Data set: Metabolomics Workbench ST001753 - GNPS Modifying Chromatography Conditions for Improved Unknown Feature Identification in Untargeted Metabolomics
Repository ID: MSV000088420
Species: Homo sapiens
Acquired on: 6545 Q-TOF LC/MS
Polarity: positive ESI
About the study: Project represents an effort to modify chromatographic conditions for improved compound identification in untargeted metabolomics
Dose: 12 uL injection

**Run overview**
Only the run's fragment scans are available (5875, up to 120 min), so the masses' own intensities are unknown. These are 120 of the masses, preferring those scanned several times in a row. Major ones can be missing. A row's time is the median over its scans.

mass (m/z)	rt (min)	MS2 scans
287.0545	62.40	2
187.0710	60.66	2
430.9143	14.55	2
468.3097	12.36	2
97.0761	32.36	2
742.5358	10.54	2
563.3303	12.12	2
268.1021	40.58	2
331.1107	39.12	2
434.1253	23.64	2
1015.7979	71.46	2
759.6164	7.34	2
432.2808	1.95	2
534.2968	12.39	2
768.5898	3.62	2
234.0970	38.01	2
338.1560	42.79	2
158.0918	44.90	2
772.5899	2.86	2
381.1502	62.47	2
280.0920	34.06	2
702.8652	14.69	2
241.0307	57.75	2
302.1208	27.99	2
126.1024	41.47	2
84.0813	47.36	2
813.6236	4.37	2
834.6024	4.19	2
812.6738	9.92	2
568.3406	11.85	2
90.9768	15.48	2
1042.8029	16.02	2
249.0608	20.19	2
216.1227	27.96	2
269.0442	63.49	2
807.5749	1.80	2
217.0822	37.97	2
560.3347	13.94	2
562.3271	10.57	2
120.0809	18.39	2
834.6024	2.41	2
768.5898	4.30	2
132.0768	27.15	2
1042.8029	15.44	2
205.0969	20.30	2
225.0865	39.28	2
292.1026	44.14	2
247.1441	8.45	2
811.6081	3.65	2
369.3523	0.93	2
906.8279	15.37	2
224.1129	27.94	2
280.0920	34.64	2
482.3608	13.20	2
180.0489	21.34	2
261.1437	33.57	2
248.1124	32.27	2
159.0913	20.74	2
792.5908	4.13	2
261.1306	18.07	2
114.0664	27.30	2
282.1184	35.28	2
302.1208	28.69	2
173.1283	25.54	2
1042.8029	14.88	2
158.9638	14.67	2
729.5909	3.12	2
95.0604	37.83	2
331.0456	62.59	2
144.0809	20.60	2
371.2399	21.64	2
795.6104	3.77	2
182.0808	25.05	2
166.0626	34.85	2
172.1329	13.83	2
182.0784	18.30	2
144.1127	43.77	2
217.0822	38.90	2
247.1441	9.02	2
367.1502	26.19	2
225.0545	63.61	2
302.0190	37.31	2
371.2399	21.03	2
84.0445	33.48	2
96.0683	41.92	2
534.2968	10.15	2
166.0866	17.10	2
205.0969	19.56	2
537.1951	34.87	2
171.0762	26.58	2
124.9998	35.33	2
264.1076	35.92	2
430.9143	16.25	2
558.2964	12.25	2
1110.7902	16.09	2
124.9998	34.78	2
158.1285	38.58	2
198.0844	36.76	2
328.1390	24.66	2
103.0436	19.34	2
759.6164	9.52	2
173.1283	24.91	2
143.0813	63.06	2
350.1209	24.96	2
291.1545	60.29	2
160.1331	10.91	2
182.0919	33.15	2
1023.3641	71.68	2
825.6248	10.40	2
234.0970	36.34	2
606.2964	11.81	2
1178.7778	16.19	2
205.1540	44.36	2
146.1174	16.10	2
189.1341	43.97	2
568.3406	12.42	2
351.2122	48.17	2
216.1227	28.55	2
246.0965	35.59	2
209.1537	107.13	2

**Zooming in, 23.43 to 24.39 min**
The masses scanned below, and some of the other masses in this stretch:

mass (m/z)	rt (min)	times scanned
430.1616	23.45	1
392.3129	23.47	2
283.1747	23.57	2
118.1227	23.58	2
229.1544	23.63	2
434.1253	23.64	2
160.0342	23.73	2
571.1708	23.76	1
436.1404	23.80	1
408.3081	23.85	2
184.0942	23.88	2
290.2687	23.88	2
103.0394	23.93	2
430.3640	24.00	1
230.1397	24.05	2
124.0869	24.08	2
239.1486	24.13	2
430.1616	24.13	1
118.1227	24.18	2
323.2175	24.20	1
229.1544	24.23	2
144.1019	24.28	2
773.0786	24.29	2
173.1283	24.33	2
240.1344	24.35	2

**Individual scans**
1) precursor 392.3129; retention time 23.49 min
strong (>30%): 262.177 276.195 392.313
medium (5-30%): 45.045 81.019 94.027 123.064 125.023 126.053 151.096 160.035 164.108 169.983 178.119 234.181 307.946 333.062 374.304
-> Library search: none. Candidate ion formulas, none certain: C19H42N3O5+, score 0.09. Fragments with one fitting formula: 164.108 C10H14NO+.

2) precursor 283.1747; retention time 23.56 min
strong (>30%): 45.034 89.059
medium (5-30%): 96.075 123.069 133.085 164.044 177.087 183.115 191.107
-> Tentatively Hexaethylene glycol, OCCOCCOCCOCCOCCOCCO (C12H26O7, [M+H]+). The call may need more than this one scan. Estimated probability 0.56.
Candidates for C12H26O7 [M+H]+, with the chance of each: Hexaethylene glycol, OCCOCCOCCOCCOCCOCCO (56%); not listed (44%)
Annotated peaks: 45.034 = C2H5O+; 89.059 = C4H9O2+; 133.085 = C6H13O3+

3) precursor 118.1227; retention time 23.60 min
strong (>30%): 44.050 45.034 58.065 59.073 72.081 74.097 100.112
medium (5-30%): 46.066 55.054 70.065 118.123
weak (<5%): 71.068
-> [M+H]+ of C6H15NO, probably N,N-Diethylethanolamine, CCN(CC)CCO. Estimated probability 0.80. Class: Organonitrogen compounds.
Candidates for C6H15NO [M+H]+, with the chance of each: N,N-Diethylethanolamine, CCN(CC)CCO (80%); not listed (20%)
Annotated peaks: 44.050 = C2H6N+ loss of C4H10O; 45.034 = C2H5O+ loss of C4H11N; 46.066 = C2H8N+ loss of C4H8O; 55.054 = C4H7+; 58.065 = C3H8N+ loss of C3H8O; 70.065 = C4H8N+; 72.081 = C4H10N+ loss of C2H6O; 74.097 = C4H12N+ loss of C2H4O; 100.112 = C6H14N+ loss of H2O; 118.123 = C6H16NO+ (precursor)

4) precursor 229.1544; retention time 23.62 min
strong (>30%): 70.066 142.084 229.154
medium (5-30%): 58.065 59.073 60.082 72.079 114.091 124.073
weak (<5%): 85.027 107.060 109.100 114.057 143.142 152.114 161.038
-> Ion formula C11H21N2O3+; adduct and structure open. Estimated probability 0.99. Class: Carboxylic acids and derivatives.
Annotated peaks: 58.065 = C3H8N+; 60.082 = C3H10N+; 70.066 = C4H8N+; 107.060 = C6H7N2+; 109.100 = C8H13+; 114.091 = C6H12NO+; 143.142 = C9H19O+ loss of C2H2N2O2; 229.154 = C11H21N2O3+ (precursor)

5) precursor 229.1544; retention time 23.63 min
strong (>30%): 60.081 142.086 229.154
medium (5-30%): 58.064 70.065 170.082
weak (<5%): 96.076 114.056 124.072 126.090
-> [M]+ of C11H21N2O3, probably Tmap, CC(C(=O)N1CCCC1C(=O)[O-])[N+](C)(C)C. Estimated probability 0.70. Class: Carboxylic acids and derivatives.
Candidates for C11H20N2O3 [M]+, with the chance of each: Tmap, CC(C(=O)N1CCCC1C(=O)[O-])[N+](C)(C)C (70%); not listed (30%)
Annotated peaks: 58.064 = C3H8N+; 60.081 = C3H10N+ protonated trimethylamine; 70.065 = C4H8N+ pyrrolinium (proline/pyrrolidine immonium); 114.056 = C5H8NO2+; 142.086 = C7H12NO2+ loss of C4H9NO; 229.154 = C11H21N2O3+ (precursor)

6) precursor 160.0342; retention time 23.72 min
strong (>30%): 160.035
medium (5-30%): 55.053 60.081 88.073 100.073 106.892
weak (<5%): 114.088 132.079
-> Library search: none. No formula scored well.

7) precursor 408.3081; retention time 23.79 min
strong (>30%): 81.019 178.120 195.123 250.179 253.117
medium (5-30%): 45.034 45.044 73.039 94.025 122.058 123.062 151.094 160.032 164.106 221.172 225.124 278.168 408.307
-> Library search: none. No formula scored well. Fragments with one fitting formula: 73.039 C2H5N2O+, 45.034 C2H5O+.

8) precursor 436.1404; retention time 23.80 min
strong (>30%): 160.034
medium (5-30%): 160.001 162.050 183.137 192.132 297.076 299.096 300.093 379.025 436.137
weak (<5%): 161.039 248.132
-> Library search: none. No formula scored well.

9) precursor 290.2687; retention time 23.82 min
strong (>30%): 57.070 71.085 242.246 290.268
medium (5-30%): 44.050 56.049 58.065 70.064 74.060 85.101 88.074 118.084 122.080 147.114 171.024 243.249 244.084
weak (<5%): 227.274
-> Ion formula C16H36NO3+; adduct and structure open. This scan alone may not settle the call.

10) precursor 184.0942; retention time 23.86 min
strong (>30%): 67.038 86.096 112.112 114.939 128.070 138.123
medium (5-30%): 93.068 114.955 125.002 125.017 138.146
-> Ion formula C7H15NNaO3+; adduct and structure open. This scan alone may not settle the call.

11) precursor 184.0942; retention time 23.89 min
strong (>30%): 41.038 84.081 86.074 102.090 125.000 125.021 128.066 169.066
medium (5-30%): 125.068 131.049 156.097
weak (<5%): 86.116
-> Best ion formula, uncertain: C7H15NNaO3+. This scan alone may not settle the call. Much of the strong signal is not assigned to this ion.

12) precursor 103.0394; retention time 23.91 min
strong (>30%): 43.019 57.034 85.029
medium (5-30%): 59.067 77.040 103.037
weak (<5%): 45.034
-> Tentatively Acetoacetic acid, CC(=O)CC(=O)O (C4H6O3, [M+H]+). This scan alone may not settle the call. Estimated probability 0.60.
Candidates for C4H6O3 [M+H]+, with the chance of each: Acetoacetic acid, CC(=O)CC(=O)O (60%); not listed (40%)
Annotated peaks: 43.019 = C2H3O+ loss of C2H4O2; 45.034 = C2H5O+ loss of C2H2O2; 57.034 = C3H5O+ loss of CH2O2; 85.029 = C4H5O2+ loss of H2O

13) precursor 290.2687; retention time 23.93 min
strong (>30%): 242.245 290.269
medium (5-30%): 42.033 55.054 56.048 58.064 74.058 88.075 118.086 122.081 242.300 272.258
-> Ion formula C16H36NO3+; adduct and structure open. This scan alone may not settle the call.

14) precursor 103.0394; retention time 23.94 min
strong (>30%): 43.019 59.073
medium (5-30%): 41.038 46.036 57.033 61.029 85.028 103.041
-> Ion formula C4H7O3+; adduct and structure open. This scan alone may not settle the call.

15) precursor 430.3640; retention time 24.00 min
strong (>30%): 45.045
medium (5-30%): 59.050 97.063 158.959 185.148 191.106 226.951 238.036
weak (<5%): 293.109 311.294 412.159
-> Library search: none. Candidate ion formulas, none certain: C23H48N3O4+, score 0.14.

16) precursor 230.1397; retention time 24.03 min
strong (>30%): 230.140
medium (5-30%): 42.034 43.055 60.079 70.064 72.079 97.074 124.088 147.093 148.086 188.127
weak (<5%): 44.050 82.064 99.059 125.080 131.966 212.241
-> Ion formula C12H16N5+; adduct and structure open. Estimated probability 0.92. Class: Diazines. This scan alone may not settle the call.
Annotated peaks: 42.034 = C2H4N+; 43.055 = C3H7+; 44.050 = C2H6N+; 82.064 = C5H8N+; 124.088 = C6H10N3+; 148.086 = C8H10N3+ loss of C4H6N2; 230.140 = C12H16N5+ (precursor)

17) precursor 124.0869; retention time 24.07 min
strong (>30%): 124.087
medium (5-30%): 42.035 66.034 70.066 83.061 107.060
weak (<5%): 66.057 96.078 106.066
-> Ion formula C6H10N3+; adduct and structure open. Estimated probability 1.00.
Annotated peaks: 66.034 = C4H4N+ loss of C2H6N2; 83.061 = C4H7N2+ loss of C2H3N; 107.060 = C6H7N2+ loss of NH3; 124.087 = C6H10N3+ (precursor)

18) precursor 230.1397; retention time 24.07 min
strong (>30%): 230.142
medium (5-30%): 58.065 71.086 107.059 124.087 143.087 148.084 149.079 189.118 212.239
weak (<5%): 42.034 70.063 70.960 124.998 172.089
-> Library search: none. No formula scored well. Fragments with one fitting formula: 71.086 C5H11+, 58.065 C3H8N+, 42.034 C2H4N+.

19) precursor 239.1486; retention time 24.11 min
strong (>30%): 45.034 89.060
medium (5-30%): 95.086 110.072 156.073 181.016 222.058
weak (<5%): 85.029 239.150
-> [M+H]+ of C10H22O6; probably pentaethylene glycol, OCCOCCOCCOCCOCCO or a near isomer. Estimated probability 0.77. Class: Organooxygen compounds.
Candidates for C10H22O6 [M+H]+, with the chance of each: pentaethylene glycol, OCCOCCOCCOCCOCCO (37%); not listed (63%)
Annotated peaks: 45.034 = C2H5O+; 85.029 = C4H5O2+; 89.060 = C4H9O2+; 95.086 = C7H11+; 239.150 = C10H23O6+ (precursor)

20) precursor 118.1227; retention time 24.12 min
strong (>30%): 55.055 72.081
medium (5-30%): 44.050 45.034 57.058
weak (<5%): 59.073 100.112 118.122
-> [M+H]+ of C6H15NO, probably N,N-Diethylethanolamine, CCN(CC)CCO. Estimated probability 0.74. Class: Organonitrogen compounds. This scan alone may not settle the call.
Candidates for C6H15NO [M+H]+, with the chance of each: N,N-Diethylethanolamine, CCN(CC)CCO (74%); not listed (26%)
Annotated peaks: 44.050 = C2H6N+ loss of C4H10O; 45.034 = C2H5O+ loss of C4H11N; 55.055 = C4H7+; 72.081 = C4H10N+ loss of C2H6O; 100.112 = C6H14N+ loss of H2O; 118.122 = C6H16NO+ (precursor)

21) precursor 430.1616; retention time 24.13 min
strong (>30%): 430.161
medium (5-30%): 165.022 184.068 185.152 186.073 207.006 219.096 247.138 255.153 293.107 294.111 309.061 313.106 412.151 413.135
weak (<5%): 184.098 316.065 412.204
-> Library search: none. Candidate ion formulas, none certain: C16H29N3NaO7S+, score 0.65. Top candidate: [M+Na]+ of C16H29N3O7S. Assuming C16H29N3NaO7S+: assigned ions: 413.135 C16H26N2NaO7S+, 412.151 C16H27N3NaO6S+, 313.106 C10H21N2O7S+, 294.111 C10H20N3O5S+, 219.096 C8H15N2O5+, 186.073 C6H13NNaO4+, 184.068 C5H11N3NaO3+, 165.022 C5H9O4S+. Neutral losses: NH3 to 413.135, H2O to 412.151.

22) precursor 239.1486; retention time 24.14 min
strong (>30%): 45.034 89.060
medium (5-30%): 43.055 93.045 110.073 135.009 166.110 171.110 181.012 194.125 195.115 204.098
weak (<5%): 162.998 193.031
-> Tentatively pentaethylene glycol, OCCOCCOCCOCCOCCO (C10H22O6, [M+H]+). Estimated probability 0.51.
Candidates for C10H22O6 [M+H]+, with the chance of each: pentaethylene glycol, OCCOCCOCCOCCOCCO (51%); not listed (49%)
Annotated peaks: 43.055 = C3H7+; 45.034 = C2H5O+; 89.060 = C4H9O2+

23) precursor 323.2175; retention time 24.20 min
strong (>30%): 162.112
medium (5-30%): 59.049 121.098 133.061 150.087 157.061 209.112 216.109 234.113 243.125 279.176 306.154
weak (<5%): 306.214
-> Tentatively Carnitine, C[N+](C)(C)CC(O)CC(=O)O (C7H15NO3, [2M+H]+). This ion alone may not settle the call. Estimated probability 0.55.
Annotated peaks: 59.049 = C3H7O+; 121.098 = C4H13N2O2+; 133.061 = C4H9N2O3+; 157.061 = C6H9N2O3+; 162.112 = C7H16NO3+; 209.112 = C7H17N2O5+

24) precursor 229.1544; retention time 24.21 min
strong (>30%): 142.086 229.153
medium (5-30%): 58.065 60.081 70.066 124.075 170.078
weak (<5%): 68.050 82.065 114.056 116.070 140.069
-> Tentatively Tmap, CC(C(=O)N1CCCC1C(=O)[O-])[N+](C)(C)C (C11H21N2O3, [M]+). Estimated probability 0.70. Class: Carboxylic acids and derivatives.
Candidates for C11H20N2O3 [M]+, with the chance of each: Tmap, CC(C(=O)N1CCCC1C(=O)[O-])[N+](C)(C)C (70%); not listed (30%)
Annotated peaks: 58.065 = C3H8N+; 60.081 = C3H10N+; 68.050 = C4H6N+; 70.066 = C4H8N+; 82.065 = C5H8N+; 114.056 = C5H8NO2+; 116.070 = C5H10NO2+; 124.075 = C7H10NO+; 142.086 = C7H12NO2+ loss of C4H9NO; 229.153 = C11H21N2O3+ (precursor)

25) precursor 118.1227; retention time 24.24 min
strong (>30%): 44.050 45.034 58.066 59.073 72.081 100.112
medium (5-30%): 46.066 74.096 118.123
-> [M+H]+ of C6H15NO, probably N,N-Diethylethanolamine, CCN(CC)CCO. Estimated probability 0.80. Class: Organonitrogen compounds.
Candidates for C6H15NO [M+H]+, with the chance of each: N,N-Diethylethanolamine, CCN(CC)CCO (80%); not listed (20%)
Annotated peaks: 44.050 = C2H6N+ loss of C4H10O; 45.034 = C2H5O+ loss of C4H11N; 46.066 = C2H8N+ loss of C4H8O; 58.066 = C3H8N+ loss of C3H8O; 72.081 = C4H10N+ loss of C2H6O; 74.096 = C4H12N+ loss of C2H4O; 100.112 = C6H14N+ loss of H2O; 118.123 = C6H16NO+ (precursor)

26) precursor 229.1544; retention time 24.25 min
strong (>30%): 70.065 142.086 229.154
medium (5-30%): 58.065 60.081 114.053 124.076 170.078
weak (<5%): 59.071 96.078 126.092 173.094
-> Tentatively Tmap, CC(C(=O)N1CCCC1C(=O)[O-])[N+](C)(C)C (C11H21N2O3, [M]+). Estimated probability 0.70. Class: Carboxylic acids and derivatives.
Candidates for C11H20N2O3 [M]+, with the chance of each: Tmap, CC(C(=O)N1CCCC1C(=O)[O-])[N+](C)(C)C (70%); not listed (30%)
Annotated peaks: 58.065 = C3H8N+; 60.081 = C3H10N+; 70.065 = C4H8N+; 124.076 = C7H10NO+; 126.092 = C7H12NO+; 142.086 = C7H12NO2+ loss of C4H9NO; 229.154 = C11H21N2O3+ (precursor)

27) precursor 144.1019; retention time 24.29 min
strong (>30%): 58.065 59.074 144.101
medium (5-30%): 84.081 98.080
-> Ion formula C7H14NO2+; adduct and structure open. Estimated probability 1.00.
Annotated peaks: 58.065 = C3H8N+ loss of C4H6O2; 84.081 = C5H10N+ loss of C2H4O2; 144.101 = C7H14NO2+ (precursor)

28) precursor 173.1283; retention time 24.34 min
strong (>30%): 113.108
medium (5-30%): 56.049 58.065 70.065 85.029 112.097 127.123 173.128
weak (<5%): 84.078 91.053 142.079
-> Ion C8H17N2O2+, likely [M+H]+ of C8H16N2O2; structure open. Estimated probability 0.97.
Candidates for C8H16N2O2 [M+H]+, with the chance of each: 2-(1,4-dimethylpiperazin-2-yl)acetic acid, CN1CCN(C)C(CC(=O)O)C1 (41%); not listed (59%)
Annotated peaks: 56.049 = C3H6N+; 58.065 = C3H8N+; 70.065 = C4H8N+; 85.029 = C4H5O2+ loss of C4H12N2; 113.108 = C6H13N2+ loss of C2H4O2; 127.123 = C7H15N2+ loss of CH2O2; 173.128 = C8H17N2O2+ (precursor)

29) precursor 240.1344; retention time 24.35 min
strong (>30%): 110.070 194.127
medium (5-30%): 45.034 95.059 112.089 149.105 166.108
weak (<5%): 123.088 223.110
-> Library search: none. No formula scored well. Neutral losses: CH2O2 to 194.127. Fragments with one fitting formula: 45.034 C2H5O+.

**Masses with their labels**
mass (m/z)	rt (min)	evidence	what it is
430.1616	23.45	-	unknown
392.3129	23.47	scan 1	unknown
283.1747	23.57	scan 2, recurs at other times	tentatively Hexaethylene glycol, C12H26O7 [M+H]+, usually a lab contaminant (perhaps background, or a peak's tail)
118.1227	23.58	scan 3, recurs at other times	likely N,N-Diethylethanolamine, C6H15NO [M+H]+, usually a lab contaminant (perhaps background, or a peak's tail)
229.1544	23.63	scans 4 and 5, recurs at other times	likely Tmap, C11H21N2O3 [M]+ (perhaps background, or a peak's tail)
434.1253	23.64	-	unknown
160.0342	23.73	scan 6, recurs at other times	unknown (perhaps background, or a peak's tail)
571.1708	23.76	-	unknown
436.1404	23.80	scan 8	unknown
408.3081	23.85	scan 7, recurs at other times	unknown (perhaps background, or a peak's tail)
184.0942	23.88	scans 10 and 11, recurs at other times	probably C7H15NNaO3+ (perhaps background, or a peak's tail)
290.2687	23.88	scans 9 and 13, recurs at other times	probably C16H36NO3+ (perhaps background, or a peak's tail)
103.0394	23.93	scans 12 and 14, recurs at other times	tentatively Acetoacetic acid, C4H6O3 [M+H]+ (perhaps background, or a peak's tail)
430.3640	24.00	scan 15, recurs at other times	unknown (perhaps background, or a peak's tail)
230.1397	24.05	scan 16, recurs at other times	probably C12H16N5+ (perhaps background, or a peak's tail)
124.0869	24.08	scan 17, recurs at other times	C6H10N3+ (perhaps background, or a peak's tail)
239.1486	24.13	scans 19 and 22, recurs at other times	likely pentaethylene glycol or an isomer, C10H22O6 [M+H]+, usually a lab contaminant (perhaps background, or a peak's tail)
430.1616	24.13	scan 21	unknown
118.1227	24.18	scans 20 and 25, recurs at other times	likely N,N-Diethylethanolamine, C6H15NO [M+H]+, usually a lab contaminant (perhaps background, or a peak's tail)
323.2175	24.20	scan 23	tentatively Carnitine, C7H15NO3 [2M+H]+
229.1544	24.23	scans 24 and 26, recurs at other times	tentatively Tmap, C11H21N2O3 [M]+ (perhaps background, or a peak's tail)
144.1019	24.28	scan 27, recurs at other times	C7H14NO2+ (perhaps background, or a peak's tail)
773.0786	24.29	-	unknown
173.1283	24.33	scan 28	probably C8H16N2O2 [M+H]+
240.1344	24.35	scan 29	unknown